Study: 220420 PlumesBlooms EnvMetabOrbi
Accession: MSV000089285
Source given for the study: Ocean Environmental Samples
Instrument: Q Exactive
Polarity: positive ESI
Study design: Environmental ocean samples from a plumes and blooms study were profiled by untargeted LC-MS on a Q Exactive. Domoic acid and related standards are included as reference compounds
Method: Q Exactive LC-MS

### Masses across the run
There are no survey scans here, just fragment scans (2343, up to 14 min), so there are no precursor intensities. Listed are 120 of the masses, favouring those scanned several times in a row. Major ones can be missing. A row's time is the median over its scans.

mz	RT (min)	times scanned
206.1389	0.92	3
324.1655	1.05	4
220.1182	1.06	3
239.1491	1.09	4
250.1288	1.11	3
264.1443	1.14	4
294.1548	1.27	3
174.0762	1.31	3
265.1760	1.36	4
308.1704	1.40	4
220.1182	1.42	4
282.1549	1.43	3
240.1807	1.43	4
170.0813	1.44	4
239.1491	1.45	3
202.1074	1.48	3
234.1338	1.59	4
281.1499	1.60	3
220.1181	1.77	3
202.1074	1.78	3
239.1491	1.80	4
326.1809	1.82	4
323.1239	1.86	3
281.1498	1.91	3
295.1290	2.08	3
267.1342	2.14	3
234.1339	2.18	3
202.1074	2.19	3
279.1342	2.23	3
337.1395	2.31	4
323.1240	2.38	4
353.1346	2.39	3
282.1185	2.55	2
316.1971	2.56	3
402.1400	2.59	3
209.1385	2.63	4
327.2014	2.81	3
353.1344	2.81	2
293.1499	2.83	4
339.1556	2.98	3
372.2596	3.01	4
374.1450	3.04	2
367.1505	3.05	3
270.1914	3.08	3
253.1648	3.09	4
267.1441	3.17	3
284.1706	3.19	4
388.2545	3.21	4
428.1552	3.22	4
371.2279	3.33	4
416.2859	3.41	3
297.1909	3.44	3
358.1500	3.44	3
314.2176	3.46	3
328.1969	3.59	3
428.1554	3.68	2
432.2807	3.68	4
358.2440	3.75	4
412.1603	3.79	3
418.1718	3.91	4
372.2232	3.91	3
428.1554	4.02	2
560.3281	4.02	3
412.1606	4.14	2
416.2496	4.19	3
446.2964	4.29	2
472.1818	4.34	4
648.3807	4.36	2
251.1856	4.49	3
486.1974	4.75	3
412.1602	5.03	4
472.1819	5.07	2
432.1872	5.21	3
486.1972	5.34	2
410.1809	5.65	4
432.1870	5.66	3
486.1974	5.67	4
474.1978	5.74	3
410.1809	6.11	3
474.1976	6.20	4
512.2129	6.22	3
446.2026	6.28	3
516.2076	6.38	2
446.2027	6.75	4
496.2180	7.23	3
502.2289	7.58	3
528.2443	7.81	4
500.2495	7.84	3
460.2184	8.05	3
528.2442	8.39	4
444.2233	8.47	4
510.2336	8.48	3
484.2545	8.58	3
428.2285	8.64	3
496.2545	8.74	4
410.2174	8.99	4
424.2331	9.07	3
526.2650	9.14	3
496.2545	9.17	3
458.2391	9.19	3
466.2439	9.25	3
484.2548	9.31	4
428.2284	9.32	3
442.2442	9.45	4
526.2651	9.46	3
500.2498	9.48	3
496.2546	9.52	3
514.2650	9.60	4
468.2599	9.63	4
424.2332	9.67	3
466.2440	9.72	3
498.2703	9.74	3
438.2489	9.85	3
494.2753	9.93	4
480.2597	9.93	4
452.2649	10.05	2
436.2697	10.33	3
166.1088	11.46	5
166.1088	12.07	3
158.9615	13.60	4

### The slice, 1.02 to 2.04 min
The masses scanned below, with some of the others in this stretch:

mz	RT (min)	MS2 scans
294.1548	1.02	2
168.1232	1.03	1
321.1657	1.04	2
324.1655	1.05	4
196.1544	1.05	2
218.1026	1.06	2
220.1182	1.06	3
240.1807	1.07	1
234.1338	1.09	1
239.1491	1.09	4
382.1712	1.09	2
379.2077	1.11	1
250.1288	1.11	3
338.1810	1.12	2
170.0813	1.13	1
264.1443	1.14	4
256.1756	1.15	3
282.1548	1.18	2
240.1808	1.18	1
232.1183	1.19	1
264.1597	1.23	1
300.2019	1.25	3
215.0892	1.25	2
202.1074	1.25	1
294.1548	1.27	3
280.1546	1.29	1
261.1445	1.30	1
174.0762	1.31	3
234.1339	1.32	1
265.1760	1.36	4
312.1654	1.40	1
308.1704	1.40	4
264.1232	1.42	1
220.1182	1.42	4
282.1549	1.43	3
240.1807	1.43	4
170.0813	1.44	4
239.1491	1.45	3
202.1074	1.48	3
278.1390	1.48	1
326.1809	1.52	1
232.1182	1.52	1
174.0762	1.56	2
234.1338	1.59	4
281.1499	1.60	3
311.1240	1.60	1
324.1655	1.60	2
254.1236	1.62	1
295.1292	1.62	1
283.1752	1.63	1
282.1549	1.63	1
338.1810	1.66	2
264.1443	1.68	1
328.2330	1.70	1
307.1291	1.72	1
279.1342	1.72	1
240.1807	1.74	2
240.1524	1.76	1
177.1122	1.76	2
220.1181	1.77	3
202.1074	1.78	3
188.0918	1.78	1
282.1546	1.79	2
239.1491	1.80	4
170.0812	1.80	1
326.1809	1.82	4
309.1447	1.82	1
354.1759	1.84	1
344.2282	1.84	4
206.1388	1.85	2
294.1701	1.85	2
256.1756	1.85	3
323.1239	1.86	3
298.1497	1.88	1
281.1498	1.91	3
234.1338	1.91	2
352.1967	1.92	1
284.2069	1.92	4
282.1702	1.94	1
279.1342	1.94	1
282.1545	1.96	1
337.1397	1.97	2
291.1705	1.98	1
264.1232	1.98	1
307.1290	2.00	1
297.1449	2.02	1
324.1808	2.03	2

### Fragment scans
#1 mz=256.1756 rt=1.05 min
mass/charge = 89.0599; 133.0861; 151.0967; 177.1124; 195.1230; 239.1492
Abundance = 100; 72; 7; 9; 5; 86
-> pentaethylene glycol, OCCOCCOCCOCCOCCO; C10H22O6, [M+NH4]+. No standard was run. (p = 0.91). Class: Organooxygen compounds.
Annotated peaks:
- 239.1492 C10H23O6+ (loss of NH3)
- 195.1230 C8H19O5+ (*OCCOCCOCCOCCO)
- 177.1124 C8H17O4+ (*CCOCCOCCOCCO)
- 151.0967 C6H15O4+ (*OCCOCCOCCO)
- 133.0861 C6H13O3+ (*CCOCCOCCO)
- 89.0599 C4H9O2+ (*CCOCCO)
Chance of each structure for C10H22O6 [M+NH4]+:
- pentaethylene glycol, OCCOCCOCCOCCOCCO: 91%
- other: 9%

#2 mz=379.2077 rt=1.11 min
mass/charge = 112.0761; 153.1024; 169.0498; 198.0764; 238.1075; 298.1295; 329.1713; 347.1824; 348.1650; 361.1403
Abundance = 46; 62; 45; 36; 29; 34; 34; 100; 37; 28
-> Losses from the precursor: CH5N to 348.1650, CH4O to 347.1824. Tentative formulas, best first: C16H31N2O8+, score 0.84. Top candidate: [M+H]+ of C16H30N2O8. If C16H31N2O8+: fragments: 348.1650 C15H26NO8+, 347.1824 C15H27N2O7+, 329.1713 C15H25N2O6+, 298.1295 C14H20NO6+, 198.0764 C9H12NO4+, 169.0498 C8H9O4+, 153.1024 C8H13N2O+, 112.0761 C6H10NO+.

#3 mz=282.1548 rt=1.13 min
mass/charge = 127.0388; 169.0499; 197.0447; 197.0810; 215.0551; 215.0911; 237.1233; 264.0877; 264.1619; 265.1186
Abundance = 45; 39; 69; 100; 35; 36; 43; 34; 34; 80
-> Tentative composition C11H24NO7+. This scan alone may not settle the call. (p = 0.75).
Annotated peaks:
- 215.0911 C10H15O5+
- 197.0810 C10H13O4+
- 169.0499 C8H9O4+
- 127.0388 C6H7O3+

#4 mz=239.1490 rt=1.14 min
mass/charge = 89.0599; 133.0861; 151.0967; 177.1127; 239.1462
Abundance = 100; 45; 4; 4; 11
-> The ion is C10H23O6+. (p = 1.00). Class: Organooxygen compounds.
Annotated peaks:
- 133.0861 C6H13O3+
- 89.0599 C4H9O2+

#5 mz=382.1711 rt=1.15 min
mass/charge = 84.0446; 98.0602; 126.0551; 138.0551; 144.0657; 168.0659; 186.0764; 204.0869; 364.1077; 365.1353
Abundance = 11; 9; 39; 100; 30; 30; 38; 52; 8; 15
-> Likely formula C15H27NO10 ([M+H]+, ion C15H28NO10+). (p = 0.97). Class: Organooxygen compounds.
Annotated peaks:
- 204.0869 C8H14NO5+
- 186.0764 C8H12NO4+
- 168.0659 C8H10NO3+
- 144.0657 C6H10NO3+
- 138.0551 C7H8NO2+
- 126.0551 C6H8NO2+
- 98.0602 C5H8NO+
- 84.0446 C4H6NO+

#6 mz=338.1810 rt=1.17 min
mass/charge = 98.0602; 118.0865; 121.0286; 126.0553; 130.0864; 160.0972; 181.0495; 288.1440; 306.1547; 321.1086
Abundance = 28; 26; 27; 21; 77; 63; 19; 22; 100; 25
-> Likely formula C14H27NO8 ([M+H]+, ion C14H28NO8+). (p = 0.96). Class: Organooxygen compounds.
Annotated peaks:
- 306.1547 C13H24NO7+ (loss of CH4O)
- 288.1440 C13H22NO6+
- 181.0495 C9H9O4+
- 160.0972 C7H14NO3+
- 130.0864 C6H12NO2+
- 126.0553 C6H8NO2+
- 121.0286 C7H5O2+
- 118.0865 C5H12NO2+
- 98.0602 C5H8NO+

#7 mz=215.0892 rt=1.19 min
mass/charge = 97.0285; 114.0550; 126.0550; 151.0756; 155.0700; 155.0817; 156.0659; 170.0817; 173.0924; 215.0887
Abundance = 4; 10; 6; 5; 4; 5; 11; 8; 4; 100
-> Tentative composition C8H16NaO5+.

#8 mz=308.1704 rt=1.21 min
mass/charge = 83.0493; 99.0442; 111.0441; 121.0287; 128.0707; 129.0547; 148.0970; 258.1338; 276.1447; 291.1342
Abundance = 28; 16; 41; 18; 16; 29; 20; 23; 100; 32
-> Losses from the precursor: CH4O to 276.1447. Fragments with one fitting formula: 148.0970 C6H14NO3+, 129.0547 C6H9O3+, 128.0707 C6H10NO2+, 99.0442 C5H7O2+, 83.0493 C5H7O+.

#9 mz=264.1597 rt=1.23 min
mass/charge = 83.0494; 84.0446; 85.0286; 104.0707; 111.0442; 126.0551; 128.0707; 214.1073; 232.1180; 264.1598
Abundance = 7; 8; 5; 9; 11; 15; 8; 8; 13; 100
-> The ion is C15H22NO3+. (p = 0.97).
Annotated peaks:
- 264.1598 C15H22NO3+ (precursor)
- 128.0707 C6H10NO2+
- 126.0551 C6H8NO2+
- 111.0442 C6H7O2+
- 104.0707 C4H10NO2+
- 85.0286 C4H5O2+
- 84.0446 C4H6NO+
- 83.0494 C5H7O+

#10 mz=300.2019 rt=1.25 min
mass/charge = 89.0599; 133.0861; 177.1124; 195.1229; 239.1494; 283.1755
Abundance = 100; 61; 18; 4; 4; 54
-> Hexaethylene glycol, OCCOCCOCCOCCOCCOCCO; C12H26O7, [M+NH4]+. No standard was run. (p = 0.95). Class: Organooxygen compounds.
Annotated peaks:
- 283.1755 C12H27O7+ (loss of NH3)
- 133.0861 C6H13O3+ (*CCOCCOCCO)
- 89.0599 C4H9O2+ (*CCOCCO)
Chance of each structure for C12H26O7 [M+NH4]+:
- Hexaethylene glycol, OCCOCCOCCOCCOCCOCCO: 95%
- other: 5%

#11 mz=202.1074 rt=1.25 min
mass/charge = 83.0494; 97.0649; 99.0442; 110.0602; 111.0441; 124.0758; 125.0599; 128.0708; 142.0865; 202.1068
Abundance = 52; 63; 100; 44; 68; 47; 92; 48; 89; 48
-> The ion is C9H16NO4+. Possibly formed in the source. (p = 1.00).
Annotated peaks:
- 202.1068 C9H16NO4+ (precursor)
- 142.0865 C7H12NO2+ (loss of C2H4O2)
- 128.0708 C6H10NO2+ (loss of C3H6O2)
- 125.0599 C7H9O2+ (loss of C2H7NO2)
- 124.0758 C7H10NO+ (loss of C2H6O3)
- 111.0441 C6H7O2+ (loss of C3H9NO2)
- 110.0602 C6H8NO+ (loss of C3H8O3)
- 99.0442 C5H7O2+
- 97.0649 C6H9O+
- 83.0494 C5H7O+

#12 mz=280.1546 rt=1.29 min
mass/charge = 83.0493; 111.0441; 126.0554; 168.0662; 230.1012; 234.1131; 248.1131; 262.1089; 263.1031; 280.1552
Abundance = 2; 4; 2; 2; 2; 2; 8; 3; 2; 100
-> Tentative composition C15H22NO4+. (p = 0.77).
Annotated peaks:
- 280.1552 C15H22NO4+ (precursor)
- 234.1131 C13H16NO3+ (loss of C2H6O)
- 168.0662 C8H10NO3+
- 126.0554 C6H8NO2+
- 111.0441 C6H7O2+
- 83.0493 C5H7O+

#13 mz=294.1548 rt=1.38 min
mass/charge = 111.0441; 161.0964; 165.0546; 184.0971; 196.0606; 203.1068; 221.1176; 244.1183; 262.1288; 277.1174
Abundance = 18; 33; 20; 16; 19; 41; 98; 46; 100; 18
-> Likely formula C12H23NO7 ([M+H]+, ion C12H24NO7+). (p = 0.75).
Annotated peaks:
- 262.1288 C11H20NO6+ (loss of CH4O)
- 244.1183 C11H18NO5+
- 196.0606 C9H10NO4+
- 184.0971 C9H14NO3+
- 165.0546 C9H9O3+
- 161.0964 C11H13O+
- 111.0441 C6H7O2+

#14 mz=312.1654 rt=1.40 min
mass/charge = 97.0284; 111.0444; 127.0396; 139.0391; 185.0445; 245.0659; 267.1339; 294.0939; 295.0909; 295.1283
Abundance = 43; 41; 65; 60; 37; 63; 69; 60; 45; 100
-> Tentative composition C12H26NO8+. This ion alone may not settle the call.

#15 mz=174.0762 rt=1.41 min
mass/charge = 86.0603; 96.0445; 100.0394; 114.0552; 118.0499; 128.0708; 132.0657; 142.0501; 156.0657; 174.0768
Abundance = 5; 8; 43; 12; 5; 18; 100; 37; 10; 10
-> Likely formula C7H11NO4 ([M+H]+, ion C7H12NO4+). (p = 0.90).
Annotated peaks:
- 174.0768 C7H12NO4+ (precursor)
- 156.0657 C7H10NO3+ (loss of H2O)
- 142.0501 C6H8NO3+ (loss of CH4O)
- 132.0657 C5H10NO3+ (loss of C2H2O)
- 128.0708 C6H10NO2+ (loss of CH2O2)
- 118.0499 C4H8NO3+ (loss of C3H4O)
- 114.0552 C5H8NO2+ (loss of C2H4O2)
- 100.0394 C4H6NO2+ (loss of C3H6O2)
- 96.0445 C5H6NO+ (loss of C2H6O3)
- 86.0603 C4H8NO+ (loss of C3H4O3)

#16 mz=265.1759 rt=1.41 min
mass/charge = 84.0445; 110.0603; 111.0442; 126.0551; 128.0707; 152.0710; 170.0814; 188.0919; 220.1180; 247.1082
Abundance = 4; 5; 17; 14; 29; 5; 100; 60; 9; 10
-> Likely formula C11H21NO5 ([M+NH4]+, ion C11H25N2O5+). (p = 0.84).
Annotated peaks:
- 220.1180 C9H18NO5+ (loss of C2H7N)
- 188.0919 C8H14NO4+
- 170.0814 C8H12NO3+
- 152.0710 C8H10NO2+
- 128.0707 C6H10NO2+
- 126.0551 C6H8NO2+
- 111.0442 C6H7O2+
- 110.0603 C6H8NO+

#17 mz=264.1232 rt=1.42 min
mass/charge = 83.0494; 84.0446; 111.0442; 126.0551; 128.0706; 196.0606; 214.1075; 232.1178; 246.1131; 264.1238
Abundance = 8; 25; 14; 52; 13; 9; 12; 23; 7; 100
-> The ion is C14H18NO4+. (p = 1.00).
Annotated peaks:
- 264.1238 C14H18NO4+ (precursor)
- 246.1131 C14H16NO3+ (loss of H2O)
- 214.1075 C10H16NO4+ (loss of C4H2)
- 196.0606 C9H10NO4+ (loss of C5H8)
- 128.0706 C6H10NO2+
- 126.0551 C6H8NO2+
- 111.0442 C6H7O2+
- 84.0446 C4H6NO+
- 83.0494 C5H7O+

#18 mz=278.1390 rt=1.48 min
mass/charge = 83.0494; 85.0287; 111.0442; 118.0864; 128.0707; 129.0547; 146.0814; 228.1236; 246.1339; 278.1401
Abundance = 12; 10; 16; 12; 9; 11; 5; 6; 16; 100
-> The ion is C15H20NO4+. (p = 0.99).
Annotated peaks:
- 278.1401 C15H20NO4+ (precursor)
- 228.1236 C11H18NO4+ (loss of C4H2)
- 146.0814 C6H12NO3+
- 129.0547 C6H9O3+
- 128.0707 C6H10NO2+
- 118.0864 C5H12NO2+
- 111.0442 C6H7O2+
- 85.0287 C4H5O2+
- 83.0494 C5H7O+

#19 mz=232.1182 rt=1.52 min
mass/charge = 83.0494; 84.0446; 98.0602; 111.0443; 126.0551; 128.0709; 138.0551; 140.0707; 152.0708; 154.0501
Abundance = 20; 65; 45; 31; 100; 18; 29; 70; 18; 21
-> The ion is C10H18NO5+. (p = 1.00).
Annotated peaks:
- 154.0501 C7H8NO3+
- 152.0708 C8H10NO2+
- 140.0707 C7H10NO2+ (loss of C3H8O3)
- 138.0551 C7H8NO2+
- 128.0709 C6H10NO2+
- 126.0551 C6H8NO2+
- 111.0443 C6H7O2+
- 98.0602 C5H8NO+
- 84.0446 C4H6NO+
- 83.0494 C5H7O+

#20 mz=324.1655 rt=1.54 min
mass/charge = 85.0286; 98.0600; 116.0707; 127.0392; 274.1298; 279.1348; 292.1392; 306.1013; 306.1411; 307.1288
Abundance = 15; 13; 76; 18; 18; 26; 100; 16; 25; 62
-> Tentative composition C13H26NO8+. The call may need more than this one scan. (p = 0.56).
Annotated peaks:
- 292.1392 C12H22NO7+ (loss of CH4O)
- 274.1298 C12H20NO6+
- 127.0392 C6H7O3+
- 116.0707 C5H10NO2+
- 98.0600 C5H8NO+
- 85.0286 C4H5O2+

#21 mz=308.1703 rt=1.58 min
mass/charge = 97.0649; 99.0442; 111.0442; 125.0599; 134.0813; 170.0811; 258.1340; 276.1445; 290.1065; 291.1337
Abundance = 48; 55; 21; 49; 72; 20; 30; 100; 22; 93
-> Tentative composition C13H26NO7+. The call may need more than this one scan. (p = 0.53).
Annotated peaks:
- 276.1445 C12H22NO6+ (loss of CH4O)
- 258.1340 C12H20NO5+
- 125.0599 C7H9O2+
- 111.0442 C6H7O2+
- 99.0442 C5H7O2+
- 97.0649 C6H9O+

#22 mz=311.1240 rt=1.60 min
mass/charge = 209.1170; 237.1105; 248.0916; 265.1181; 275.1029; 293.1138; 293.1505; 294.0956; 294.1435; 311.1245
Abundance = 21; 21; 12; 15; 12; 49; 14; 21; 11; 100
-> Likely formula C14H18N2O6 ([M+H]+, ion C14H19N2O6+). (p = 0.85).
Annotated peaks:
- 311.1245 C14H19N2O6+ (precursor)
- 293.1138 C14H17N2O5+ (loss of H2O)
- 275.1029 C14H15N2O4+ (loss of 2 H2O)
- 265.1181 C13H17N2O4+ (loss of CH2O2)
- 248.0916 C13H14NO4+ (loss of CH5NO2)
- 209.1170 C12H17O3+

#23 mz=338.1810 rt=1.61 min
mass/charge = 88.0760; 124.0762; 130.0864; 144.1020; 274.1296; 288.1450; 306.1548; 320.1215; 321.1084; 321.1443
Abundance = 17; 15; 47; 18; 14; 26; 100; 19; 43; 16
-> Likely formula C14H27NO8 ([M+H]+, ion C14H28NO8+). (p = 0.84).
Annotated peaks:
- 306.1548 C13H24NO7+ (loss of CH4O)
- 288.1450 C13H22NO6+
- 274.1296 C12H20NO6+
- 144.1020 C7H14NO2+
- 130.0864 C6H12NO2+
- 124.0762 C7H10NO+
- 88.0760 C4H10NO+

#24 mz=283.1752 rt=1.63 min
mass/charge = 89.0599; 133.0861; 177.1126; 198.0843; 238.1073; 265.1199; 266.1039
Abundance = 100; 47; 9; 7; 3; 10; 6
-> [M+H]+ of C12H26O7, probably Hexaethylene glycol, OCCOCCOCCOCCOCCOCCO. (p = 0.82). Class: Organooxygen compounds.
Annotated peaks:
- 177.1126 C8H17O4+ (*CCOCCOCCOCCO)
- 133.0861 C6H13O3+ (*CCOCCOCCO)
- 89.0599 C4H9O2+ (*CCOCCO)
Chance of each structure for C12H26O7 [M+H]+:
- Hexaethylene glycol, OCCOCCOCCOCCOCCOCCO: 82%
- other: 18%

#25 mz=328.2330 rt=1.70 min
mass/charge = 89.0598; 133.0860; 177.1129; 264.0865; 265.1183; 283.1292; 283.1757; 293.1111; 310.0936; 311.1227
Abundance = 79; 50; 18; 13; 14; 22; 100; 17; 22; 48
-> Likely formula C14H30O7 ([M+NH4]+, ion C14H34NO7+). (p = 0.89). Class: Organooxygen compounds. This scan alone may not settle the call.
Annotated peaks:
- 283.1757 C12H27O7+ (loss of C2H7N)
- 177.1129 C8H17O4+
- 133.0860 C6H13O3+
- 89.0598 C4H9O2+

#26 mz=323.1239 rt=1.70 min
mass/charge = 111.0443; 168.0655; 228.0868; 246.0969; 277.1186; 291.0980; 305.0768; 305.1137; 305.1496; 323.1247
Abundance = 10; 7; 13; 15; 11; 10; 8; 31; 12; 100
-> The ion is C15H19N2O6+. (p = 0.94).
Annotated peaks:
- 323.1247 C15H19N2O6+ (precursor)
- 305.1137 C15H17N2O5+ (loss of H2O)
- 291.0980 C14H15N2O5+ (loss of CH4O)
- 277.1186 C14H17N2O4+ (loss of CH2O2)
- 246.0969 C10H16NO6+ (loss of C5H3N)
- 228.0868 C10H14NO5+ (loss of C5H5NO)
- 168.0655 C8H10NO3+
- 111.0443 C6H7O2+
Chance of each structure for C15H18N2O6 [M+H]+:
- Dietziamide B, CC=C1NC(=O)C(C(C2=C(O)C(=CC)NC2=O)C(O)CO)=C1O: 5%
- O=C(O)C1=NC(C(=O)O)CC(C=CN2CCCCC2C(=O)O)=C1 (in silico): 5%
- other: 90%

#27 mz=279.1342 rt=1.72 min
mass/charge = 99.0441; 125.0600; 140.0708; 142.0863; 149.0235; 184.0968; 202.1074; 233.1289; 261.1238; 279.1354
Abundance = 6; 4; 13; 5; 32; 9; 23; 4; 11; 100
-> The ion is C14H19N2O4+. (p = 0.94).
Annotated peaks:
- 279.1354 C14H19N2O4+ (precursor)
- 261.1238 C14H17N2O3+ (loss of H2O)
- 233.1289 C13H17N2O2+ (loss of CH2O2)
- 202.1074 C9H16NO4+ (loss of C5H3N)
- 184.0968 C9H14NO3+ (loss of C5H5NO)
- 149.0235 C8H5O3+
- 142.0863 C7H12NO2+
- 140.0708 C7H10NO2+
- 125.0600 C7H9O2+
- 99.0441 C5H7O2+

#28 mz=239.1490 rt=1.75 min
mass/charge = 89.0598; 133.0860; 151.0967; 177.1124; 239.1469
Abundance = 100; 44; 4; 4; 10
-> The ion is C10H23O6+. (p = 1.00). Class: Organooxygen compounds. Possibly formed in the source.
Annotated peaks:
- 239.1469 C10H23O6+ (precursor)
- 133.0860 C6H13O3+
- 89.0598 C4H9O2+

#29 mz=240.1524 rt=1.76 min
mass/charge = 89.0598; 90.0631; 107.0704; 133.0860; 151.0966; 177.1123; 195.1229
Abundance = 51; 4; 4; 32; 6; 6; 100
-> [M+H]+ of C10H22O6, probably pentaethylene glycol, OCCOCCOCCOCCOCCO. (p = 0.83) Class: Organooxygen compounds. What was isolated is the M+1 isotope of that ion.

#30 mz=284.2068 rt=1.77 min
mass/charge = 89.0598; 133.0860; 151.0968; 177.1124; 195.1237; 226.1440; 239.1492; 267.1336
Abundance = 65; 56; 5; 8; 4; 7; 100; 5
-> [M+NH4]+ of C12H26O6; best candidate, uncertain: 3,6,9,12,15-Pentaoxaheptadecan-1-ol, CCOCCOCCOCCOCCOCCO. (p = 0.54). Class: Organooxygen compounds.
Annotated peaks:
- 239.1492 C10H23O6+ (loss of C2H7N)
- 151.0968 C6H15O4+
- 133.0860 C6H13O3+
- 89.0598 C4H9O2+
Chance of each structure for C12H26O6 [M+NH4]+:
- 3,6,9,12,15-Pentaoxaheptadecan-1-ol, CCOCCOCCOCCOCCOCCO: 54%
- other: 46%

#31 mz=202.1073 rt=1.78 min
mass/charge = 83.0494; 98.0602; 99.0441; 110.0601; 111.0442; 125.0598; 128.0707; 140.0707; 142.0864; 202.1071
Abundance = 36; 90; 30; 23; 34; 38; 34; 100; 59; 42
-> The ion is C9H16NO4+. Possibly formed in the source. (p = 1.00).
Annotated peaks:
- 202.1071 C9H16NO4+ (precursor)
- 142.0864 C7H12NO2+ (loss of C2H4O2)
- 140.0707 C7H10NO2+ (loss of C2H6O2)
- 128.0707 C6H10NO2+ (loss of C3H6O2)
- 125.0598 C7H9O2+ (loss of C2H7NO2)
- 111.0442 C6H7O2+ (loss of C3H9NO2)
- 110.0601 C6H8NO+ (loss of C3H8O3)
- 99.0441 C5H7O2+
- 98.0602 C5H8NO+
- 83.0494 C5H7O+

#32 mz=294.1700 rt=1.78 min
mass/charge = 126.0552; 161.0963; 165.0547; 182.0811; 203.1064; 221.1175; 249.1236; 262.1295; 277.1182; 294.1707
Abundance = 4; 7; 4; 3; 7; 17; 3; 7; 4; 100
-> The ion is C16H24NO4+. (p = 0.93).
Annotated peaks:
- 294.1707 C16H24NO4+ (precursor)
- 221.1175 C13H17O3+ (loss of C3H7NO)
- 203.1064 C13H15O2+ (loss of C3H9NO2)
- 182.0811 C9H12NO3+
- 165.0547 C9H9O3+
- 161.0963 C11H13O+
- 126.0552 C6H8NO2+

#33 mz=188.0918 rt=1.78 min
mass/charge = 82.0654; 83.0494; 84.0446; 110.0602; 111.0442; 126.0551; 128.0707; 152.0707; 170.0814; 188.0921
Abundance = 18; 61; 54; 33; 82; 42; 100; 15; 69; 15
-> The ion is C8H14NO4+. (p = 1.00). Class: Organooxygen compounds. Possibly formed in the source.
Annotated peaks:
- 188.0921 C8H14NO4+ (precursor)
- 170.0814 C8H12NO3+ (loss of H2O)
- 152.0707 C8H10NO2+ (loss of 2 H2O)
- 128.0707 C6H10NO2+ (loss of C2H4O2)
- 126.0551 C6H8NO2+ (loss of C2H6O2)
- 111.0442 C6H7O2+ (loss of C2H7NO2)
- 110.0602 C6H8NO+ (loss of C2H6O3)
- 84.0446 C4H6NO+
- 83.0494 C5H7O+
- 82.0654 C5H8N+

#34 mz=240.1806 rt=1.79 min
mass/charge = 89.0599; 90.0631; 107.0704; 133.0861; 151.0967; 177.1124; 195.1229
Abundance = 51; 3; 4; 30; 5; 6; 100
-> [M+NH4]+ of C10H22O5, probably 3,6,9,12-Tetraoxatetradecan-1-ol, CCOCCOCCOCCOCCO. (p = 0.73). Class: Organooxygen compounds.
Annotated peaks:
- 195.1229 C8H19O5+ (loss of C2H7N)
- 177.1124 C8H17O4+
- 151.0967 C6H15O4+ (*OCCOCCOCCO)
- 107.0704 C4H11O3+ (*OCCOCCO)
- 89.0599 C4H9O2+
Chance of each structure for C10H22O5 [M+NH4]+:
- 3,6,9,12-Tetraoxatetradecan-1-ol, CCOCCOCCOCCOCCO: 73%
- other: 27%

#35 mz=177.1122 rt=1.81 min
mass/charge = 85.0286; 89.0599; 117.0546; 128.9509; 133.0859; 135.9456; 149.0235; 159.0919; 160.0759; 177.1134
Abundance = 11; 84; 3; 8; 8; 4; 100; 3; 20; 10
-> The ion is C8H17O4+.

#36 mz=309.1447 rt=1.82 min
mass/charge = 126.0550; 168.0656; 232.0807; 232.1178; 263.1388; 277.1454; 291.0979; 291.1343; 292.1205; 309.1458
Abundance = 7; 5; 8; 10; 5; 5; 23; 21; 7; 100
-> The ion is C15H21N2O5+. (p = 0.99).
Annotated peaks:
- 309.1458 C15H21N2O5+ (precursor)
- 291.1343 C15H19N2O4+ (loss of H2O)
- 263.1388 C14H19N2O3+ (loss of CH2O2)
- 232.1178 C10H18NO5+ (loss of C5H3N)
- 168.0656 C8H10NO3+
- 126.0550 C6H8NO2+

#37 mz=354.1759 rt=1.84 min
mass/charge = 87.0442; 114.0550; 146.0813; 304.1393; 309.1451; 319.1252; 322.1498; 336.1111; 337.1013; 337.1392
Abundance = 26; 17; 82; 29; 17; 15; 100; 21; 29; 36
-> Likely formula C14H27NO9 ([M+H]+, ion C14H28NO9+). (p = 0.90).
Annotated peaks:
- 322.1498 C13H24NO8+ (loss of CH4O)
- 304.1393 C13H22NO7+
- 146.0813 C6H12NO3+
- 114.0550 C5H8NO2+
- 87.0442 C4H7O2+

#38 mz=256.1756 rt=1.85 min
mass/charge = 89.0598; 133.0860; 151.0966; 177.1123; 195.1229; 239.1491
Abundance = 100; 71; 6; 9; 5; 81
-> pentaethylene glycol, OCCOCCOCCOCCOCCO; C10H22O6, [M+NH4]+. No standard was run. (p = 0.91). Class: Organooxygen compounds.
Annotated peaks:
- 239.1491 C10H23O6+ (loss of NH3)
- 195.1229 C8H19O5+ (*OCCOCCOCCOCCO)
- 177.1123 C8H17O4+ (*CCOCCOCCOCCO)
- 151.0966 C6H15O4+ (*OCCOCCOCCO)
- 133.0860 C6H13O3+ (*CCOCCOCCO)
- 89.0598 C4H9O2+ (*CCOCCO)
Chance of each structure for C10H22O6 [M+NH4]+:
- pentaethylene glycol, OCCOCCOCCOCCOCCO: 91%
- other: 9%

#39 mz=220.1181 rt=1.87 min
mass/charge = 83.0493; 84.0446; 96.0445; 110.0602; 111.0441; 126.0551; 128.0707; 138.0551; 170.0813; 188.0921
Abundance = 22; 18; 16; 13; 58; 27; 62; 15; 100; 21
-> Likely formula C9H17NO5 ([M+H]+, ion C9H18NO5+). (p = 0.98). Class: Organooxygen compounds.
Annotated peaks:
- 188.0921 C8H14NO4+ (loss of CH4O)
- 170.0813 C8H12NO3+
- 138.0551 C7H8NO2+
- 128.0707 C6H10NO2+ (loss of C3H8O3)
- 126.0551 C6H8NO2+
- 111.0441 C6H7O2+
- 110.0602 C6H8NO+
- 96.0445 C5H6NO+
- 84.0446 C4H6NO+
- 83.0493 C5H7O+

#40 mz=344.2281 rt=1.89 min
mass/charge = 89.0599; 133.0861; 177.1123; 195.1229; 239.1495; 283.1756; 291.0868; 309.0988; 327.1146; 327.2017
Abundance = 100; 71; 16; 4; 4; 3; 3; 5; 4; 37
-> heptaethylene glycol, OCCOCCOCCOCCOCCOCCOCCO; C14H30O8, [M+NH4]+. No standard was run. (p = 0.95). Class: Organooxygen compounds.
Annotated peaks:
- 327.2017 C14H31O8+ (loss of NH3)
- 177.1123 C8H17O4+ (*CCOCCOCCOCCO)
- 133.0861 C6H13O3+ (*CCOCCOCCO)
- 89.0599 C4H9O2+ (*CCOCCO)
Chance of each structure for C14H30O8 [M+NH4]+:
- heptaethylene glycol, OCCOCCOCCOCCOCCOCCOCCO: 95%
- other: 5%

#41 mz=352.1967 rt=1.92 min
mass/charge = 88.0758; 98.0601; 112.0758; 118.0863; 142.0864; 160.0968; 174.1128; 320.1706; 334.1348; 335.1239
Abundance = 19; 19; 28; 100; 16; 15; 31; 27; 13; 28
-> Likely formula C15H29NO8 ([M+H]+, ion C15H30NO8+). (p = 0.95). Class: Organooxygen compounds.
Annotated peaks:
- 320.1706 C14H26NO7+ (loss of CH4O)
- 174.1128 C8H16NO3+
- 160.0968 C7H14NO3+
- 142.0864 C7H12NO2+
- 118.0863 C5H12NO2+
- 112.0758 C6H10NO+
- 98.0601 C5H8NO+
- 88.0758 C4H10NO+

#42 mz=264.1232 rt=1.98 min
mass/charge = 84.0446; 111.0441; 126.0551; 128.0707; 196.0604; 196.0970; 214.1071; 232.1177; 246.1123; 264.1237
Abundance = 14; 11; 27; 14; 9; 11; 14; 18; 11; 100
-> The ion is C14H18NO4+. (p = 0.99).
Annotated peaks:
- 264.1237 C14H18NO4+ (precursor)
- 246.1123 C14H16NO3+ (loss of H2O)
- 214.1071 C10H16NO4+ (loss of C4H2)
- 196.0970 C10H14NO3+ (loss of C4H4O)
- 196.0604 C9H10NO4+ (loss of C5H8)
- 128.0707 C6H10NO2+
- 126.0551 C6H8NO2+
- 111.0441 C6H7O2+
- 84.0446 C4H6NO+

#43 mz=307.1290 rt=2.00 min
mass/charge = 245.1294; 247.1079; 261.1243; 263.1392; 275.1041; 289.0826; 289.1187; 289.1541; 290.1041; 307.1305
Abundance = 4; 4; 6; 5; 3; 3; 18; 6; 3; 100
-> The ion is C15H19N2O5+. (p = 1.00).
Annotated peaks:
- 307.1305 C15H19N2O5+ (precursor)
- 289.1187 C15H17N2O4+ (loss of H2O)
- 263.1392 C14H19N2O3+ (loss of CO2)
- 261.1243 C14H17N2O3+ (loss of CH2O2)
- 247.1079 C13H15N2O3+ (loss of C2H4O2)
- 245.1294 C14H17N2O2+ (loss of CH2O3)

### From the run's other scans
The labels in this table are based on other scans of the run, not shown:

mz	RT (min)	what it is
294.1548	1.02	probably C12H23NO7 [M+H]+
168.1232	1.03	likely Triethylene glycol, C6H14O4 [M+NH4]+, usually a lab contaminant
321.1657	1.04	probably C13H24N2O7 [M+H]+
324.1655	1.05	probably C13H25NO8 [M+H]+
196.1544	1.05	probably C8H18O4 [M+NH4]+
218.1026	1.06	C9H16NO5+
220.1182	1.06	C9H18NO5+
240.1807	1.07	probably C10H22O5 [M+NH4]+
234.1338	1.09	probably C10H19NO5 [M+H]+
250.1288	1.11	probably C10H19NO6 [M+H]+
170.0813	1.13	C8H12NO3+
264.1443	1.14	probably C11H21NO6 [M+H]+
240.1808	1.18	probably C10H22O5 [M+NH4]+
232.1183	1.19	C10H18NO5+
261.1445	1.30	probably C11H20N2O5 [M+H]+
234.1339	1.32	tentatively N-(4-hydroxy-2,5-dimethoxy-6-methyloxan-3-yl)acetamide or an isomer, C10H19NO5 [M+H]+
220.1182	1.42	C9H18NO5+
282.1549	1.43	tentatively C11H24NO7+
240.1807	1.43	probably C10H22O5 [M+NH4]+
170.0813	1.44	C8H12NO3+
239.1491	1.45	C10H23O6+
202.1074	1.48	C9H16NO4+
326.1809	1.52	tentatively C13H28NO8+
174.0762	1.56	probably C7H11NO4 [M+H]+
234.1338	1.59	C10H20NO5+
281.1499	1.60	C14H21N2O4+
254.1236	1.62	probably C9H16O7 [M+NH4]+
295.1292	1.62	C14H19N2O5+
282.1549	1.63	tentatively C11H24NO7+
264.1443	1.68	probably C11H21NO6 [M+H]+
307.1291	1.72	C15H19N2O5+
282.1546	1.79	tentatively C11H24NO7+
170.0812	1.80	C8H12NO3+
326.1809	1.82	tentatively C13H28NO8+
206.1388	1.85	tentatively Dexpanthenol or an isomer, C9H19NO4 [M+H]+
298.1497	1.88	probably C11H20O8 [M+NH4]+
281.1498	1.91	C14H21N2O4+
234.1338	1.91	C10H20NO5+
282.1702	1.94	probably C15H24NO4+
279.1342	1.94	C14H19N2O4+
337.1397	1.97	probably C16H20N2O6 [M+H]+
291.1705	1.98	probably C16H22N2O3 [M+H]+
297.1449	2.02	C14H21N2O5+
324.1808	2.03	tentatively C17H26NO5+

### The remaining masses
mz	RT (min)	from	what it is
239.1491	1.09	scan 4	C10H23O6+
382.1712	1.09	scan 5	probably C15H27NO10 [M+H]+
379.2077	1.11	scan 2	unlabelled
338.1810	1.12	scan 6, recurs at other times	probably C14H27NO8 [M+H]+ (perhaps background, or a peak's tail)
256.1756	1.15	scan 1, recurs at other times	pentaethylene glycol, C10H22O6 [M+NH4]+, usually a lab contaminant (perhaps background, or a peak's tail)
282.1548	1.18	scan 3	tentatively C11H24NO7+
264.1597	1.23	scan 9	C15H22NO3+
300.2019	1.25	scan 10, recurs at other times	Hexaethylene glycol, C12H26O7 [M+NH4]+, usually a lab contaminant (perhaps background, or a peak's tail)
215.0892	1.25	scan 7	tentatively C8H16NaO5+
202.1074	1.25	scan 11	C9H16NO4+
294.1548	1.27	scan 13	probably C12H23NO7 [M+H]+
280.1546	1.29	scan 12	tentatively C15H22NO4+
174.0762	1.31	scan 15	probably C7H11NO4 [M+H]+
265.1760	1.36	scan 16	probably C11H21NO5 [M+NH4]+
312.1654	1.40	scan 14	tentatively C12H26NO8+
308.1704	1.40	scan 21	tentatively C13H26NO7+
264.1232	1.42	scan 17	C14H18NO4+
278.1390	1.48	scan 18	C15H20NO4+
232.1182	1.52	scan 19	C10H18NO5+
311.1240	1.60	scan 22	probably C14H18N2O6 [M+H]+
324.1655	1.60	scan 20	tentatively C13H26NO8+
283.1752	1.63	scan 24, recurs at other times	likely Hexaethylene glycol, C12H26O7 [M+H]+, usually a lab contaminant (perhaps background, or a peak's tail)
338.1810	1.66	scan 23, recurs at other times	probably C14H27NO8 [M+H]+ (perhaps background, or a peak's tail)
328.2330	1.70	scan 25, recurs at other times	probably C14H30O7 [M+NH4]+ (perhaps background, or a peak's tail)
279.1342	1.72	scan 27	C14H19N2O4+
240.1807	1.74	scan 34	likely 3,6,9,12-Tetraoxatetradecan-1-ol, C10H22O5 [M+NH4]+, usually a lab contaminant
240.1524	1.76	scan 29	perhaps an isotope peak of C10H23O6+
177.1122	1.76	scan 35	probably C8H17O4+
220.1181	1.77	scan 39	probably C9H17NO5 [M+H]+
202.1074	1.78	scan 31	C9H16NO4+
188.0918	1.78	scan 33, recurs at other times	C8H14NO4+ (perhaps background, or a peak's tail)
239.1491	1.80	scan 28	C10H23O6+
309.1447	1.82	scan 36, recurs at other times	C15H21N2O5+ (perhaps background, or a peak's tail)
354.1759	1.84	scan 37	probably C14H27NO9 [M+H]+
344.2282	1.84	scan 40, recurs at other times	heptaethylene glycol, C14H30O8 [M+NH4]+, usually a lab contaminant (perhaps background, or a peak's tail)
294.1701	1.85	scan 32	C16H24NO4+
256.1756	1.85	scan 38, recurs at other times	pentaethylene glycol, C10H22O6 [M+NH4]+, usually a lab contaminant (perhaps background, or a peak's tail)
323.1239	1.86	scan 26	C15H19N2O6+
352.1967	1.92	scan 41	probably C15H29NO8 [M+H]+
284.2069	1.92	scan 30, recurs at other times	tentatively 3,6,9,12,15-Pentaoxaheptadecan-1-ol, C12H26O6 [M+NH4]+, usually a lab contaminant (perhaps background, or a peak's tail)
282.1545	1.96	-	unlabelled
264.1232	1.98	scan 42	C14H18NO4+
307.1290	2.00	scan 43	C15H19N2O5+